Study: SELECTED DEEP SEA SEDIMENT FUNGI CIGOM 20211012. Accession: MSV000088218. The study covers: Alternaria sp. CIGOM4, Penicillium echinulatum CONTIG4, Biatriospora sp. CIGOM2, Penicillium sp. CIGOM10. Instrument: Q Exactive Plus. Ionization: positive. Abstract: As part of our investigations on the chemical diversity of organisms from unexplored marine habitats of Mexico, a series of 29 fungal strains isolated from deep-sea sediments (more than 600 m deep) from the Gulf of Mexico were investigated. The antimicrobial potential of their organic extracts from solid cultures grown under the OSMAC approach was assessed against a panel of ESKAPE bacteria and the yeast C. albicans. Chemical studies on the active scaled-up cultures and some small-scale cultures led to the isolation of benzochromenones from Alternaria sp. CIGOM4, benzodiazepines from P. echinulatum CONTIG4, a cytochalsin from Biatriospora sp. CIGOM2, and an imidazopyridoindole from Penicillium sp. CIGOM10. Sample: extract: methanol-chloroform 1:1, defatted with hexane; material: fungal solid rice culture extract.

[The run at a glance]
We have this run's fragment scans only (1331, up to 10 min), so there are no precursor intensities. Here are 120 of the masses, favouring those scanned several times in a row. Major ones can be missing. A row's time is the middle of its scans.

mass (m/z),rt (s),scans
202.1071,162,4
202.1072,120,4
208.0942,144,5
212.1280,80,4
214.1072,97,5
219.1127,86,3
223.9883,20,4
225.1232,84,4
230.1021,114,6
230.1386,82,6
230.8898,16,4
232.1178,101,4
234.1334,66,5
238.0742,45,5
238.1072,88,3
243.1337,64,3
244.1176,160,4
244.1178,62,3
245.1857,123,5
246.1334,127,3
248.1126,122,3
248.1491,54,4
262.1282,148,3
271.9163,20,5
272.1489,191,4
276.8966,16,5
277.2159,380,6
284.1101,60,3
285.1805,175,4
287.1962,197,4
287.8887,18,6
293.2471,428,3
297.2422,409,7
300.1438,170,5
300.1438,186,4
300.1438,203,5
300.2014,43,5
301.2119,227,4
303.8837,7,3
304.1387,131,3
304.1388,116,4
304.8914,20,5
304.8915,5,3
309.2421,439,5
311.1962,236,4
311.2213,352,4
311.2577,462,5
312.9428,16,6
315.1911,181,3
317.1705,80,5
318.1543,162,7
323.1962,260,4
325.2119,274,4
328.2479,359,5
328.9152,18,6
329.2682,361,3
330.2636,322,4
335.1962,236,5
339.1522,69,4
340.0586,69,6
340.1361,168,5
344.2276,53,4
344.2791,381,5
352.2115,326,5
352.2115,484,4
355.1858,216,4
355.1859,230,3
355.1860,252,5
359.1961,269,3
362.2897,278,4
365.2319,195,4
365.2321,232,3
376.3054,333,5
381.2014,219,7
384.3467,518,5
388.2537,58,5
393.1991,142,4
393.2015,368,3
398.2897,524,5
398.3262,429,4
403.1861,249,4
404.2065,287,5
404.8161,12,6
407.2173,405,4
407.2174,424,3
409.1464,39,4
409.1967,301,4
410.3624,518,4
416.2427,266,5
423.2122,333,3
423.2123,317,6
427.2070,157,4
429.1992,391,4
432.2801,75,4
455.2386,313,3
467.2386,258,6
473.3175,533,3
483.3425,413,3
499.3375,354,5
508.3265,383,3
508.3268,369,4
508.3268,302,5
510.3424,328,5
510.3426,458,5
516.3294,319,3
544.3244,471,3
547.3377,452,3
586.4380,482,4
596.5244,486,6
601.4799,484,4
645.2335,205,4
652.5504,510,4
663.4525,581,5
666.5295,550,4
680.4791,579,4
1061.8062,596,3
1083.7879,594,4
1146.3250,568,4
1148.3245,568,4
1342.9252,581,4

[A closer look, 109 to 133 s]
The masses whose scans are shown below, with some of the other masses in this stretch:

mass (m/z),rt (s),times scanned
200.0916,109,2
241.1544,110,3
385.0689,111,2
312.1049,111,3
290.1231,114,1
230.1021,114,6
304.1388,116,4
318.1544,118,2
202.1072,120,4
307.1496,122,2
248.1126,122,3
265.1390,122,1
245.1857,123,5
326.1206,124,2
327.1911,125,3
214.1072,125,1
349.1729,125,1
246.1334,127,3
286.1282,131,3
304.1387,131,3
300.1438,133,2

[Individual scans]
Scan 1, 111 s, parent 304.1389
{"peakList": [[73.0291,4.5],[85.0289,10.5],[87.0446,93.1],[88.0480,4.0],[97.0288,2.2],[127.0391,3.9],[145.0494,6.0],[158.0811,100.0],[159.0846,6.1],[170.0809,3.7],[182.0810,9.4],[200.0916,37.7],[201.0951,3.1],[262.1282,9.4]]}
Likely formula C13H21NO7 ([M+H]+, ion C13H22NO7+). (p = 0.74).
Fragment ions:
- m/z 73.0291 C3H5O2+
- m/z 85.0289 C4H5O2+
- m/z 87.0446 C4H7O2+
- m/z 145.0494 C6H9O4+
- m/z 158.0811 C7H12NO3+
- m/z 182.0810 C9H12NO3+
- m/z 200.0916 C9H14NO4+
- m/z 262.1282 C11H20NO6+ loss of C2H2O

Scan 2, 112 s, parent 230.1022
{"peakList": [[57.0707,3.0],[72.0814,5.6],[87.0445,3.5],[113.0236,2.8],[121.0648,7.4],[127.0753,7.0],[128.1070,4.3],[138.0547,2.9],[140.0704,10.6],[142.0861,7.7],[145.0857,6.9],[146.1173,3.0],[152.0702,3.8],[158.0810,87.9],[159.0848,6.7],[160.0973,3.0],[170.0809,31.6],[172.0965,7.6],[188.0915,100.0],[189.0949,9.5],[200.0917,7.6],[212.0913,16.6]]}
Likely formula C10H15NO5 ([M+H]+, ion C10H16NO5+). (p = 0.73).
Fragment ions:
- m/z 72.0814 C4H10N+
- m/z 121.0648 C8H9O+
- m/z 127.0753 C7H11O2+
- m/z 128.1070 C7H14NO+
- m/z 140.0704 C7H10NO2+ loss of C3H6O3
- m/z 142.0861 C7H12NO2+ loss of C3H4O3
- m/z 145.0857 C7H13O3+ loss of C3H3NO2
- m/z 158.0810 C7H12NO3+ loss of C3H4O2
- m/z 170.0809 C8H12NO3+ loss of C2H4O2
- m/z 172.0965 C8H14NO3+ loss of C2H2O2
- m/z 188.0915 C8H14NO4+ loss of C2H2O
- m/z 200.0917 C9H14NO4+ loss of CH2O
- m/z 212.0913 C10H14NO4+ loss of H2O

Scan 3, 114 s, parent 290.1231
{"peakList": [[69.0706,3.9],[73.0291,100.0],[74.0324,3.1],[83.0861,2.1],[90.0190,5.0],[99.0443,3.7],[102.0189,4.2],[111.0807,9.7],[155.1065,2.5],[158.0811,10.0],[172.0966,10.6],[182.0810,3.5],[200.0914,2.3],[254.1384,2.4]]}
Likely formula C12H19NO7 ([M+H]+, ion C12H20NO7+). (p = 0.78). Likely class: Carboxylic acids and derivatives.
Fragment ions:
- m/z 73.0291 C3H5O2+
- m/z 90.0190 C2H4NO3+
- m/z 102.0189 C3H4NO3+
- m/z 111.0807 C7H11O+
- m/z 158.0811 C7H12NO3+
- m/z 172.0966 C8H14NO3+

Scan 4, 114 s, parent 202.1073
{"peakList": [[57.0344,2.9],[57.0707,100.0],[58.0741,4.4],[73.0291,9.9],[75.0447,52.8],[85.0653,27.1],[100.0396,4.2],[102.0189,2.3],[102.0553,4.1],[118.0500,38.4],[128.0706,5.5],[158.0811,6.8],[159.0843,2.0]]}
Likely formula C9H15NO4 ([M+H]+, ion C9H16NO4+). (p = 0.85).
Fragment ions:
- m/z 57.0707 C4H9+
- m/z 73.0291 C3H5O2+
- m/z 75.0447 C3H7O2+
- m/z 85.0653 C5H9O+
- m/z 100.0396 C4H6NO2+
- m/z 102.0553 C4H8NO2+
- m/z 118.0500 C4H8NO3+ loss of C5H8O
- m/z 128.0706 C6H10NO2+ loss of C3H6O2
- m/z 158.0811 C7H12NO3+ loss of C2H4O

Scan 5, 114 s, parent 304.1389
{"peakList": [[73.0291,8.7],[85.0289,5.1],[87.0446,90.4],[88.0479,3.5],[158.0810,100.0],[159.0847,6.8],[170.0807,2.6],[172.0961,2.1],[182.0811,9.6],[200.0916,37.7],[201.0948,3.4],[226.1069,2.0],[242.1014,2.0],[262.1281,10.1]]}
Likely formula C13H21NO7 ([M+H]+, ion C13H22NO7+). (p = 0.74).
Fragment ions:
- m/z 73.0291 C3H5O2+
- m/z 85.0289 C4H5O2+
- m/z 87.0446 C4H7O2+
- m/z 158.0810 C7H12NO3+
- m/z 182.0811 C9H12NO3+
- m/z 200.0916 C9H14NO4+
- m/z 262.1281 C11H20NO6+ loss of C2H2O

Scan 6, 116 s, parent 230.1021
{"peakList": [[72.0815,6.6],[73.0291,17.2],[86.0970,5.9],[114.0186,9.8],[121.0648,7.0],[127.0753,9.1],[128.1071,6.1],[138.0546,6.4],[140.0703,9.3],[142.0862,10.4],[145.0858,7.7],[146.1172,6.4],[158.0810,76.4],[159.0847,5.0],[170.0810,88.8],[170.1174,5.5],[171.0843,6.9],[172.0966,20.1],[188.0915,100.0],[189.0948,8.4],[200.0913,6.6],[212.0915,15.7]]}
Likely formula C10H15NO5 ([M+H]+, ion C10H16NO5+). (p = 0.73).
Fragment ions:
- m/z 72.0815 C4H10N+
- m/z 73.0291 C3H5O2+
- m/z 86.0970 C5H12N+
- m/z 114.0186 C4H4NO3+
- m/z 121.0648 C8H9O+
- m/z 127.0753 C7H11O2+
- m/z 128.1071 C7H14NO+
- m/z 138.0546 C7H8NO2+ loss of C3H8O3
- m/z 140.0703 C7H10NO2+ loss of C3H6O3
- m/z 142.0862 C7H12NO2+ loss of C3H4O3
- m/z 145.0858 C7H13O3+ loss of C3H3NO2
- m/z 146.1172 C7H16NO2+ loss of C3O3
- m/z 158.0810 C7H12NO3+ loss of C3H4O2
- m/z 170.0810 C8H12NO3+ loss of C2H4O2
- m/z 172.0966 C8H14NO3+ loss of C2H2O2
- m/z 188.0915 C8H14NO4+ loss of C2H2O
- m/z 200.0913 C9H14NO4+ loss of CH2O
- m/z 212.0915 C10H14NO4+ loss of H2O

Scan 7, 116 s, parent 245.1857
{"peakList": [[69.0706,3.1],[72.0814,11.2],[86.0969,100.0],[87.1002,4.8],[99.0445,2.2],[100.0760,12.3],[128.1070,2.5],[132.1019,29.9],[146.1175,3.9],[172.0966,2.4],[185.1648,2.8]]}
Putatively H-Leu-Ile-OH (C12H24N2O3, [M+H]+): CCC(C)C(NC(=O)C(N)CC(C)C)C(=O)O Stereochemistry is not determined. (Organic acids and derivatives / Carboxylic acids and derivatives).
Fragment ions:
- m/z 69.0706 C5H9+
- m/z 72.0814 C4H10N+
- m/z 86.0969 C5H12N+
- m/z 132.1019 C6H14NO2+
- m/z 146.1175 C7H16NO2+ loss of C5H9NO
- m/z 185.1648 C10H21N2O+ loss of C2H4O2

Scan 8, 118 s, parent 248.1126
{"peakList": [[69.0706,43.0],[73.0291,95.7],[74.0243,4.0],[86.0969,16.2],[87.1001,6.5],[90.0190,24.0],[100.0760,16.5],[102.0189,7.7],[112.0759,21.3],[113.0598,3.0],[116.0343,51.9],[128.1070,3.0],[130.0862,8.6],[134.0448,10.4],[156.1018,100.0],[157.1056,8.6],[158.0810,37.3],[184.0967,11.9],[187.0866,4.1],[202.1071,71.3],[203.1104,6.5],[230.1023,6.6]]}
Likely formula C10H17NO6 ([M+H]+, ion C10H18NO6+). (p = 0.99). Likely class: Carboxylic acids and derivatives.
Fragment ions:
- m/z 69.0706 C5H9+
- m/z 73.0291 C3H5O2+
- m/z 74.0243 C2H4NO2+
- m/z 86.0969 C5H12N+
- m/z 90.0190 C2H4NO3+
- m/z 100.0760 C5H10NO+
- m/z 102.0189 C3H4NO3+
- m/z 112.0759 C6H10NO+
- m/z 116.0343 C4H6NO3+
- m/z 130.0862 C6H12NO2+
- m/z 134.0448 C4H8NO4+
- m/z 156.1018 C8H14NO2+ loss of C2H4O4
- m/z 158.0810 C7H12NO3+ loss of C3H6O3
- m/z 184.0967 C9H14NO3+ loss of CH2O2 + H2O
- m/z 202.1071 C9H16NO4+ loss of CH2O2
- m/z 230.1023 C10H16NO5+ loss of H2O

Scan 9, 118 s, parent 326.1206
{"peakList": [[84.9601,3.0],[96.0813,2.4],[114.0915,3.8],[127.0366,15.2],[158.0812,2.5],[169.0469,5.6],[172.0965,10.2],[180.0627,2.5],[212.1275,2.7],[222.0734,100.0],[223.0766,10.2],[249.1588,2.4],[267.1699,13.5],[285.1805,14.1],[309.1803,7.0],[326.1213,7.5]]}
The ion is C13H21NNaO7+. This ion alone may not settle the call. (p = 0.96).
Fragment ions:
- m/z 127.0366 C4H8NaO3+
- m/z 169.0469 C6H10NaO4+
- m/z 172.0965 C8H14NO3+
- m/z 222.0734 C9H13NNaO4+
- m/z 326.1213 C13H21NNaO7+ (precursor)

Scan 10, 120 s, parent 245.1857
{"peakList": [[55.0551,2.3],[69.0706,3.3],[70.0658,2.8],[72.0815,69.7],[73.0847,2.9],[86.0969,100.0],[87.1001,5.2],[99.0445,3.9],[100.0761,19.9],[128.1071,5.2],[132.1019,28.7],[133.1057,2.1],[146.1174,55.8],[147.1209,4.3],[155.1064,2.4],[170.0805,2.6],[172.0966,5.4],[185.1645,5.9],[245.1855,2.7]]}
Likely formula C12H24N2O3 ([M+H]+, ion C12H25N2O3+). (p = 0.98). Likely class: Carboxylic acids and derivatives.
Fragment ions:
- m/z 72.0815 C4H10N+
- m/z 86.0969 C5H12N+
- m/z 100.0761 C5H10NO+
- m/z 128.1071 C7H14NO+
- m/z 132.1019 C6H14NO2+
- m/z 146.1174 C7H16NO2+ loss of C5H9NO
- m/z 172.0966 C8H14NO3+ loss of C4H11N
- m/z 185.1645 C10H21N2O+ loss of C2H4O2
- m/z 245.1855 C12H25N2O3+ (precursor)

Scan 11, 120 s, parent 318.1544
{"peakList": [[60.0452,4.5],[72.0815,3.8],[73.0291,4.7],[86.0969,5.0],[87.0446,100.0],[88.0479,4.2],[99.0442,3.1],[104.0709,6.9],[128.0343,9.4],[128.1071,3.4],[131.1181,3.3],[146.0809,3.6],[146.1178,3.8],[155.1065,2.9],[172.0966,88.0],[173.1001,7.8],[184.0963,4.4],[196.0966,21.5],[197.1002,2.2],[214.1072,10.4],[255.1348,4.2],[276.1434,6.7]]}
Likely formula C14H23NO7 ([M+H]+, ion C14H24NO7+). (p = 0.79).
Fragment ions:
- m/z 60.0452 C2H6NO+
- m/z 73.0291 C3H5O2+
- m/z 86.0969 C5H12N+
- m/z 87.0446 C4H7O2+
- m/z 104.0709 C4H10NO2+
- m/z 128.0343 C5H6NO3+
- m/z 172.0966 C8H14NO3+
- m/z 184.0963 C9H14NO3+
- m/z 196.0966 C10H14NO3+
- m/z 214.1072 C10H16NO4+

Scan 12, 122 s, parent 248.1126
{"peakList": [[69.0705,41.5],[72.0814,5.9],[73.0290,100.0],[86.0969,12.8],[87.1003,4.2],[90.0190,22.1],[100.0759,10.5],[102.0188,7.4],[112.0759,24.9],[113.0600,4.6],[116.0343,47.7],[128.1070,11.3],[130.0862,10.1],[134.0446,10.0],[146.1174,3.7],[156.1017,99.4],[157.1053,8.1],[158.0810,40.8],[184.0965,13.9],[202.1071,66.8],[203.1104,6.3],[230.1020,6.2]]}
Likely formula C10H17NO6 ([M+H]+, ion C10H18NO6+). (p = 0.99). Likely class: Carboxylic acids and derivatives.
Fragment ions:
- m/z 69.0705 C5H9+
- m/z 72.0814 C4H10N+
- m/z 73.0290 C3H5O2+
- m/z 86.0969 C5H12N+
- m/z 90.0190 C2H4NO3+
- m/z 100.0759 C5H10NO+
- m/z 102.0188 C3H4NO3+
- m/z 112.0759 C6H10NO+
- m/z 113.0600 C6H9O2+
- m/z 116.0343 C4H6NO3+
- m/z 128.1070 C7H14NO+
- m/z 130.0862 C6H12NO2+
- m/z 134.0446 C4H8NO4+
- m/z 156.1017 C8H14NO2+ loss of C2H4O4
- m/z 158.0810 C7H12NO3+ loss of C3H6O3
- m/z 184.0965 C9H14NO3+ loss of CH2O2 + H2O
- m/z 202.1071 C9H16NO4+ loss of CH2O2
- m/z 230.1020 C10H16NO5+ loss of H2O

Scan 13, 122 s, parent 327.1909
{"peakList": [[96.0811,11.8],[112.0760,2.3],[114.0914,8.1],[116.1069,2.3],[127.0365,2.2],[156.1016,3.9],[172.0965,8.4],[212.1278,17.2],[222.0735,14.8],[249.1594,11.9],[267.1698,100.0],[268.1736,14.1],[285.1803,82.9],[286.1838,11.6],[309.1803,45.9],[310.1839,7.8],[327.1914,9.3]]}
Likely formula C16H26N2O5 ([M+H]+, ion C16H27N2O5+).

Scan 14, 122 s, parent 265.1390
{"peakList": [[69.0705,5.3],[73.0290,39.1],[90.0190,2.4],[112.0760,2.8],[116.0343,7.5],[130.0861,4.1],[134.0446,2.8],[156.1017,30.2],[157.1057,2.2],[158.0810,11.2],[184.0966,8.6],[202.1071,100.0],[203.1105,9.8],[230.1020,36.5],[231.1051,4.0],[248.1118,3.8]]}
Elutes with scan 8, and the two masses fit one molecule, C10H17NO6, as [M+H]+ there and [M+NH4]+ here. That would make the ion C10H21N2O6+.
Fragment ions:
- m/z 69.0705 C5H9+
- m/z 73.0290 C3H5O2+
- m/z 116.0343 C4H6NO3+
- m/z 130.0861 C6H12NO2+
- m/z 156.1017 C8H14NO2+
- m/z 158.0810 C7H12NO3+
- m/z 184.0966 C9H14NO3+
- m/z 202.1071 C9H16NO4+ loss of CH5NO2
- m/z 230.1020 C10H16NO5+ loss of H2O + NH3

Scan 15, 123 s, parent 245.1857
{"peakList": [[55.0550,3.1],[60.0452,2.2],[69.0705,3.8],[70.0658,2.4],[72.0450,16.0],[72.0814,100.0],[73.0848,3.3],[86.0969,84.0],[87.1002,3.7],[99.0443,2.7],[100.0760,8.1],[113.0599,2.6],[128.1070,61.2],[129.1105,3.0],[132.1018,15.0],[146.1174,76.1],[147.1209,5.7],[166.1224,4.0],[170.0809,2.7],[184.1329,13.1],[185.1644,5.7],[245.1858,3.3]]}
Likely formula C12H24N2O3 ([M+H]+, ion C12H25N2O3+). (p = 0.96). Likely class: Carboxylic acids and derivatives.
Fragment ions:
- m/z 72.0450 C3H6NO+
- m/z 72.0814 C4H10N+
- m/z 86.0969 C5H12N+
- m/z 100.0760 C5H10NO+
- m/z 128.1070 C7H14NO+
- m/z 132.1018 C6H14NO2+
- m/z 146.1174 C7H16NO2+ loss of C5H9NO
- m/z 184.1329 C10H18NO2+ loss of C2H7NO
- m/z 185.1644 C10H21N2O+ loss of C2H4O2
- m/z 245.1858 C12H25N2O3+ (precursor)

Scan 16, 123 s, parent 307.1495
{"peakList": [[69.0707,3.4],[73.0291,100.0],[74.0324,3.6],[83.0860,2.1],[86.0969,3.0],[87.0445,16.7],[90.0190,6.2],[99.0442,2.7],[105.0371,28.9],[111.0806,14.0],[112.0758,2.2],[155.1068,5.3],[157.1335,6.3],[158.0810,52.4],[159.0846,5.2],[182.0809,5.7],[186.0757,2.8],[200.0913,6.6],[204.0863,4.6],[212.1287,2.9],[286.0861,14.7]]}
Low-mass fragments fit 158.0810 C7H12NO3+, 157.1335 C8H17N2O+, 155.1068 C9H15O2+, 111.0806 C7H11O+, 87.0445 C4H7O2+. No confident formula. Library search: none.

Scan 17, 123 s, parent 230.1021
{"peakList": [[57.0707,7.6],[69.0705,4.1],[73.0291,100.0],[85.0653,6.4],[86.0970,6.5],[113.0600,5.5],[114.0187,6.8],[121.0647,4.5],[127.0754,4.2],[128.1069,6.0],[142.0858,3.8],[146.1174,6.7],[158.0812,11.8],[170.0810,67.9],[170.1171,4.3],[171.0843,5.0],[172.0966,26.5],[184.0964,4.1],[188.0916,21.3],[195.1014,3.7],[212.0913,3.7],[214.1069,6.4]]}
Likely formula C10H15NO5 ([M+H]+, ion C10H16NO5+). (p = 0.81).
Fragment ions:
- m/z 57.0707 C4H9+
- m/z 69.0705 C5H9+
- m/z 73.0291 C3H5O2+
- m/z 85.0653 C5H9O+
- m/z 86.0970 C5H12N+
- m/z 113.0600 C6H9O2+
- m/z 114.0187 C4H4NO3+
- m/z 121.0647 C8H9O+
- m/z 127.0754 C7H11O2+
- m/z 128.1069 C7H14NO+
- m/z 146.1174 C7H16NO2+ loss of C3O3
- m/z 158.0812 C7H12NO3+ loss of C3H4O2
- m/z 170.0810 C8H12NO3+ loss of C2H4O2
- m/z 172.0966 C8H14NO3+ loss of C2H2O2
- m/z 184.0964 C9H14NO3+ loss of CH2O2
- m/z 188.0916 C8H14NO4+ loss of C2H2O

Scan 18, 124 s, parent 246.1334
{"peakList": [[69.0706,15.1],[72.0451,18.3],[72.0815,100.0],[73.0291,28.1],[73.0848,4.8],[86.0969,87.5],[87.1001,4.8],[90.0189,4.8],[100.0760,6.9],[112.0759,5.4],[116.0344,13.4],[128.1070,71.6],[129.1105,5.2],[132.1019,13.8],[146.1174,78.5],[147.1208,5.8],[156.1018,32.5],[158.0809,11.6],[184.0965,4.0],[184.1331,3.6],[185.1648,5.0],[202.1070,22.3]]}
Likely formula C11H19NO5 ([M+H]+, ion C11H20NO5+). (p = 0.96). Likely class: Carboxylic acids and derivatives.
Fragment ions:
- m/z 69.0706 C5H9+
- m/z 72.0451 C3H6NO+
- m/z 72.0815 C4H10N+
- m/z 73.0291 C3H5O2+
- m/z 86.0969 C5H12N+
- m/z 90.0189 C2H4NO3+
- m/z 100.0760 C5H10NO+
- m/z 112.0759 C6H10NO+
- m/z 116.0344 C4H6NO3+
- m/z 128.1070 C7H14NO+
- m/z 132.1019 C6H14NO2+
- m/z 146.1174 C7H16NO2+
- m/z 156.1018 C8H14NO2+ loss of C3H6O3
- m/z 158.0809 C7H12NO3+ loss of C4H8O2
- m/z 202.1070 C9H16NO4+ loss of C2H4O

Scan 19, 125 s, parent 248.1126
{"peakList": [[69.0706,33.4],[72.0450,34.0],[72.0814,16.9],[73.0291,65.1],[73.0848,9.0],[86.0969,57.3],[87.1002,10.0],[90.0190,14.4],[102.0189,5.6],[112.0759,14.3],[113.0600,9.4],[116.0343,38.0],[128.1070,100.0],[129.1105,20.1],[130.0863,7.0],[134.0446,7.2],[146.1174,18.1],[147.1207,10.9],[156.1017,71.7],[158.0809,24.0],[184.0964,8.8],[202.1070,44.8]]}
Likely formula C10H17NO6 ([M+H]+, ion C10H18NO6+). (p = 0.99). Likely class: Carboxylic acids and derivatives.
Fragment ions:
- m/z 69.0706 C5H9+
- m/z 72.0450 C3H6NO+
- m/z 72.0814 C4H10N+
- m/z 73.0291 C3H5O2+
- m/z 86.0969 C5H12N+
- m/z 90.0190 C2H4NO3+
- m/z 102.0189 C3H4NO3+
- m/z 112.0759 C6H10NO+
- m/z 113.0600 C6H9O2+
- m/z 116.0343 C4H6NO3+
- m/z 128.1070 C7H14NO+
- m/z 130.0863 C6H12NO2+
- m/z 134.0446 C4H8NO4+
- m/z 146.1174 C7H16NO2+
- m/z 156.1017 C8H14NO2+ loss of C2H4O4
- m/z 158.0809 C7H12NO3+ loss of C3H6O3
- m/z 184.0964 C9H14NO3+ loss of CH2O2 + H2O
- m/z 202.1070 C9H16NO4+ loss of CH2O2

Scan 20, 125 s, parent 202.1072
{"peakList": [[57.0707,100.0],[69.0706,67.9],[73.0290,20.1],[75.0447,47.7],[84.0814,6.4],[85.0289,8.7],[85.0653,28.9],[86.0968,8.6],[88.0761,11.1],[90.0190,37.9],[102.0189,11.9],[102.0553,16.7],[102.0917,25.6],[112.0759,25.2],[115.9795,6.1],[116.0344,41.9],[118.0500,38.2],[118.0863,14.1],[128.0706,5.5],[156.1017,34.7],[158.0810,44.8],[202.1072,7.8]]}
Likely formula C9H15NO4 ([M+H]+, ion C9H16NO4+). (p = 0.83).
Fragment ions:
- m/z 57.0707 C4H9+
- m/z 69.0706 C5H9+
- m/z 73.0290 C3H5O2+
- m/z 75.0447 C3H7O2+
- m/z 84.0814 C5H10N+
- m/z 85.0289 C4H5O2+
- m/z 85.0653 C5H9O+
- m/z 86.0968 C5H12N+
- m/z 88.0761 C4H10NO+
- m/z 90.0190 C2H4NO3+
- m/z 102.0189 C3H4NO3+
- m/z 102.0553 C4H8NO2+
- m/z 102.0917 C5H12NO+
- m/z 112.0759 C6H10NO+ loss of C3H6O3
- m/z 116.0344 C4H6NO3+ loss of C5H10O
- m/z 118.0500 C4H8NO3+ loss of C5H8O
- m/z 118.0863 C5H12NO2+ loss of C4H4O2
- m/z 128.0706 C6H10NO2+ loss of C3H6O2
- m/z 156.1017 C8H14NO2+ loss of CH2O2
- m/z 158.0810 C7H12NO3+ loss of C2H4O
- m/z 202.1072 C9H16NO4+ (precursor)

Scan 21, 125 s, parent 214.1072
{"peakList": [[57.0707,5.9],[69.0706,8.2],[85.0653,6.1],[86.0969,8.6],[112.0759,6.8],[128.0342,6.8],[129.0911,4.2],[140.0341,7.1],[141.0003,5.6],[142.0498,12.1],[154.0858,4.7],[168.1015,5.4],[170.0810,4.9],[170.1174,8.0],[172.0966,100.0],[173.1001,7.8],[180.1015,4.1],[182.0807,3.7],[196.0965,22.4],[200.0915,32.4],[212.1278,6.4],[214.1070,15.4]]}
Likely formula C10H15NO4 ([M+H]+, ion C10H16NO4+). (p = 0.90).
Fragment ions:
- m/z 57.0707 C4H9+
- m/z 69.0706 C5H9+
- m/z 85.0653 C5H9O+
- m/z 86.0969 C5H12N+
- m/z 112.0759 C6H10NO+
- m/z 128.0342 C5H6NO3+ loss of C5H10O
- m/z 129.0911 C7H13O2+ loss of C3H3NO2
- m/z 140.0341 C6H6NO3+ loss of C4H10O
- m/z 142.0498 C6H8NO3+ loss of C4H8O
- m/z 154.0858 C8H12NO2+ loss of C2H4O2
- m/z 168.1015 C9H14NO2+ loss of CH2O2
- m/z 170.0810 C8H12NO3+ loss of C2H4O
- m/z 170.1174 C9H16NO2+ loss of CO2
- m/z 172.0966 C8H14NO3+ loss of C2H2O
- m/z 196.0965 C10H14NO3+ loss of H2O
- m/z 200.0915 C9H14NO4+ loss of CH2
- m/z 214.1070 C10H16NO4+ (precursor)

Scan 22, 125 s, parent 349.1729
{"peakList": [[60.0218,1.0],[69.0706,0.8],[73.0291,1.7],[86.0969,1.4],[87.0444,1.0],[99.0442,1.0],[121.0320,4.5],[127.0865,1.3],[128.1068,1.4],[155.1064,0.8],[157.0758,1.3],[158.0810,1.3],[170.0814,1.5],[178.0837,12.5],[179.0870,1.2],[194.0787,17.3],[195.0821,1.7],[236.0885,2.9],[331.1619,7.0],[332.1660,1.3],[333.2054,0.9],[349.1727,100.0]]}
Comes out with scan 13, and together they fit one molecule, C16H26N2O5, as [M+H]+ there and [M+Na]+ here. The ion is then C16H26N2NaO5+.
Fragment ions:
- m/z 69.0706 C5H9+
- m/z 73.0291 C3H5O2+
- m/z 86.0969 C5H12N+
- m/z 87.0444 C4H7O2+
- m/z 99.0442 C5H7O2+
- m/z 127.0865 C6H11N2O+
- m/z 128.1068 C7H14NO+
- m/z 155.1064 C9H15O2+
- m/z 157.0758 C10H9N2+
- m/z 158.0810 C7H12NO3+
- m/z 170.0814 C8H12NO3+
- m/z 178.0837 C8H13NNaO2+
- m/z 194.0787 C8H13NNaO3+
- m/z 349.1727 C16H26N2NaO5+ (precursor)

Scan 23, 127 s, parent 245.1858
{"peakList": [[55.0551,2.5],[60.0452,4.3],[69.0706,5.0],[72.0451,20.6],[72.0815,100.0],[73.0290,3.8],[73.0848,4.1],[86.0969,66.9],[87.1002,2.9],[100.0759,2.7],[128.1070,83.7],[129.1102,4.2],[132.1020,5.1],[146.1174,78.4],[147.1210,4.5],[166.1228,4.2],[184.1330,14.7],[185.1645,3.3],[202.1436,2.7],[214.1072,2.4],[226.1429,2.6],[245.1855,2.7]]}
Likely formula C12H24N2O3 ([M+H]+, ion C12H25N2O3+). (p = 0.97). Likely class: Carboxylic acids and derivatives.
Fragment ions:
- m/z 60.0452 C2H6NO+
- m/z 69.0706 C5H9+
- m/z 72.0451 C3H6NO+
- m/z 72.0815 C4H10N+
- m/z 86.0969 C5H12N+
- m/z 128.1070 C7H14NO+
- m/z 132.1020 C6H14NO2+
- m/z 146.1174 C7H16NO2+ loss of C5H9NO
- m/z 166.1228 C10H16NO+
- m/z 184.1330 C10H18NO2+ loss of C2H7NO
- m/z 245.1855 C12H25N2O3+ (precursor)

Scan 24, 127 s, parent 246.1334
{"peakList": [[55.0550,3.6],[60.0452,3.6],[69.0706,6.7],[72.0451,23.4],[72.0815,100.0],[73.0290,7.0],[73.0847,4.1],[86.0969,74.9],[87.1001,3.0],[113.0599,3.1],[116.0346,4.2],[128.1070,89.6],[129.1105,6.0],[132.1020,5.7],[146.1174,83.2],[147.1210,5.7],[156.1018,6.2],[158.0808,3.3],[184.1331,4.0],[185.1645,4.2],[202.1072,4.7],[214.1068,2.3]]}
Likely formula C11H19NO5 ([M+H]+, ion C11H20NO5+). (p = 0.96). Likely class: Carboxylic acids and derivatives.
Fragment ions:
- m/z 69.0706 C5H9+
- m/z 72.0451 C3H6NO+
- m/z 72.0815 C4H10N+
- m/z 73.0290 C3H5O2+
- m/z 86.0969 C5H12N+
- m/z 116.0346 C4H6NO3+
- m/z 128.1070 C7H14NO+
- m/z 132.1020 C6H14NO2+
- m/z 146.1174 C7H16NO2+
- m/z 156.1018 C8H14NO2+ loss of C3H6O3
- m/z 202.1072 C9H16NO4+ loss of C2H4O

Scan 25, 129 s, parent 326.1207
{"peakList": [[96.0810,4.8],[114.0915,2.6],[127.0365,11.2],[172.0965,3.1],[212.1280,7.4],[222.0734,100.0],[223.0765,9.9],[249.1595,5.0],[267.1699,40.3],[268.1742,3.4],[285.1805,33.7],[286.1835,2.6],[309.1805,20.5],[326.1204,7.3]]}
The ion is C13H21NNaO7+. This ion alone may not settle the call. (p = 0.96).
Fragment ions:
- m/z 96.0810 C6H10N+
- m/z 127.0365 C4H8NaO3+
- m/z 212.1280 C11H18NO3+
- m/z 222.0734 C9H13NNaO4+
- m/z 326.1204 C13H21NNaO7+ (precursor)

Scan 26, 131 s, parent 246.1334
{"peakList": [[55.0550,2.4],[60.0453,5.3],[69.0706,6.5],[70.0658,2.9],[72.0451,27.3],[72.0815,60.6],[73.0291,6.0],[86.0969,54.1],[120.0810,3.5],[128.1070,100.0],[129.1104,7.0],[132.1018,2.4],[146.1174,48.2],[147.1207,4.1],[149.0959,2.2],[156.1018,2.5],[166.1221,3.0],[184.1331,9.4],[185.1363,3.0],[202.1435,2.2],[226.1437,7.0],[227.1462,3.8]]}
Likely formula C11H19NO5 ([M+H]+, ion C11H20NO5+). (p = 0.95). Likely class: Carboxylic acids and derivatives.
Fragment ions:
- m/z 60.0453 C2H6NO+
- m/z 69.0706 C5H9+
- m/z 72.0451 C3H6NO+
- m/z 72.0815 C4H10N+
- m/z 73.0291 C3H5O2+
- m/z 86.0969 C5H12N+
- m/z 128.1070 C7H14NO+
- m/z 146.1174 C7H16NO2+
- m/z 184.1331 C10H18NO2+ loss of CH2O3

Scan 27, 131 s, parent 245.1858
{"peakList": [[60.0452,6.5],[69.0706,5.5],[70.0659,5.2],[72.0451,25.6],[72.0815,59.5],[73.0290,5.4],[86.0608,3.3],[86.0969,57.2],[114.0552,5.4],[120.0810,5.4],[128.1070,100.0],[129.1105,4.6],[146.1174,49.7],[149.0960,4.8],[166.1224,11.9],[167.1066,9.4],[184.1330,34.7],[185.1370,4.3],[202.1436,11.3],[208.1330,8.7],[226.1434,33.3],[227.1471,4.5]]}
Likely formula C12H24N2O3 ([M+H]+, ion C12H25N2O3+). (p = 0.97). Likely class: Carboxylic acids and derivatives.
Fragment ions:
- m/z 60.0452 C2H6NO+
- m/z 69.0706 C5H9+
- m/z 70.0659 C4H8N+
- m/z 72.0451 C3H6NO+
- m/z 72.0815 C4H10N+
- m/z 73.0290 C3H5O2+
- m/z 86.0969 C5H12N+
- m/z 114.0552 C5H8NO2+
- m/z 120.0810 C8H10N+
- m/z 128.1070 C7H14NO+
- m/z 146.1174 C7H16NO2+ loss of C5H9NO
- m/z 149.0960 C10H13O+
- m/z 166.1224 C10H16NO+
- m/z 167.1066 C10H15O2+
- m/z 184.1330 C10H18NO2+ loss of C2H7NO
- m/z 202.1436 C10H20NO3+ loss of C2H5N

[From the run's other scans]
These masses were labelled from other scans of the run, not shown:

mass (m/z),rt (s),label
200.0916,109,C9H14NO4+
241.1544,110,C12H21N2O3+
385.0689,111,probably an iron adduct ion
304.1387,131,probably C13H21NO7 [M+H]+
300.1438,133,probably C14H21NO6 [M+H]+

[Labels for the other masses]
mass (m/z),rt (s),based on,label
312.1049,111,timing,probably [M+Na]+ of the molecule that gives 290.1231 (C12H19NO7)
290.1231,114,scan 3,probably C12H19NO7 [M+H]+
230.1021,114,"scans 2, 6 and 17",probably C10H15NO5 [M+H]+
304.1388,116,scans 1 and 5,probably C13H21NO7 [M+H]+
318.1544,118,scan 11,probably C14H23NO7 [M+H]+
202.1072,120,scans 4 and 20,probably C9H15NO4 [M+H]+
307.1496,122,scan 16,unassigned
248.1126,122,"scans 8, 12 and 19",probably C10H17NO6 [M+H]+
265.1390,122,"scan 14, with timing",probably [M+NH4]+ of the molecule that gives 248.1126 (C10H17NO6)
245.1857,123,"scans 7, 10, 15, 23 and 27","putatively H-Leu-Ile-OH or an isomer, C12H24N2O3 [M+H]+"
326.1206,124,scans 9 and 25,probably C13H21NNaO7+
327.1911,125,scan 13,probably C16H26N2O5 [M+H]+
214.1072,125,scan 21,probably C10H15NO4 [M+H]+
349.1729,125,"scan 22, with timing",probably [M+Na]+ of the molecule that gives 327.1911 (C16H26N2O5)
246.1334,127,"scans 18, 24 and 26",probably C11H19NO5 [M+H]+
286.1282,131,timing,probably [M+H-H2O]+ of the molecule that gives 304.1387 (C13H21NO7)

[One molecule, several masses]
- At 114 s, 2 masses probably come from one molecule, C12H19NO7: 290.1231 [M+H]+ and 312.1049 [M+Na]+.
- At 122 s, 2 masses probably come from one molecule, C10H17NO6: 248.1126 [M+H]+ and 265.1390 [M+NH4]+.
- At 125 s, 2 masses probably come from one molecule, C16H26N2O5: 327.1911 [M+H]+ and 349.1729 [M+Na]+.
- At 131 s, 2 masses probably come from one molecule, C13H21NO7: 304.1387 [M+H]+ and 286.1282 [M+H-H2O]+.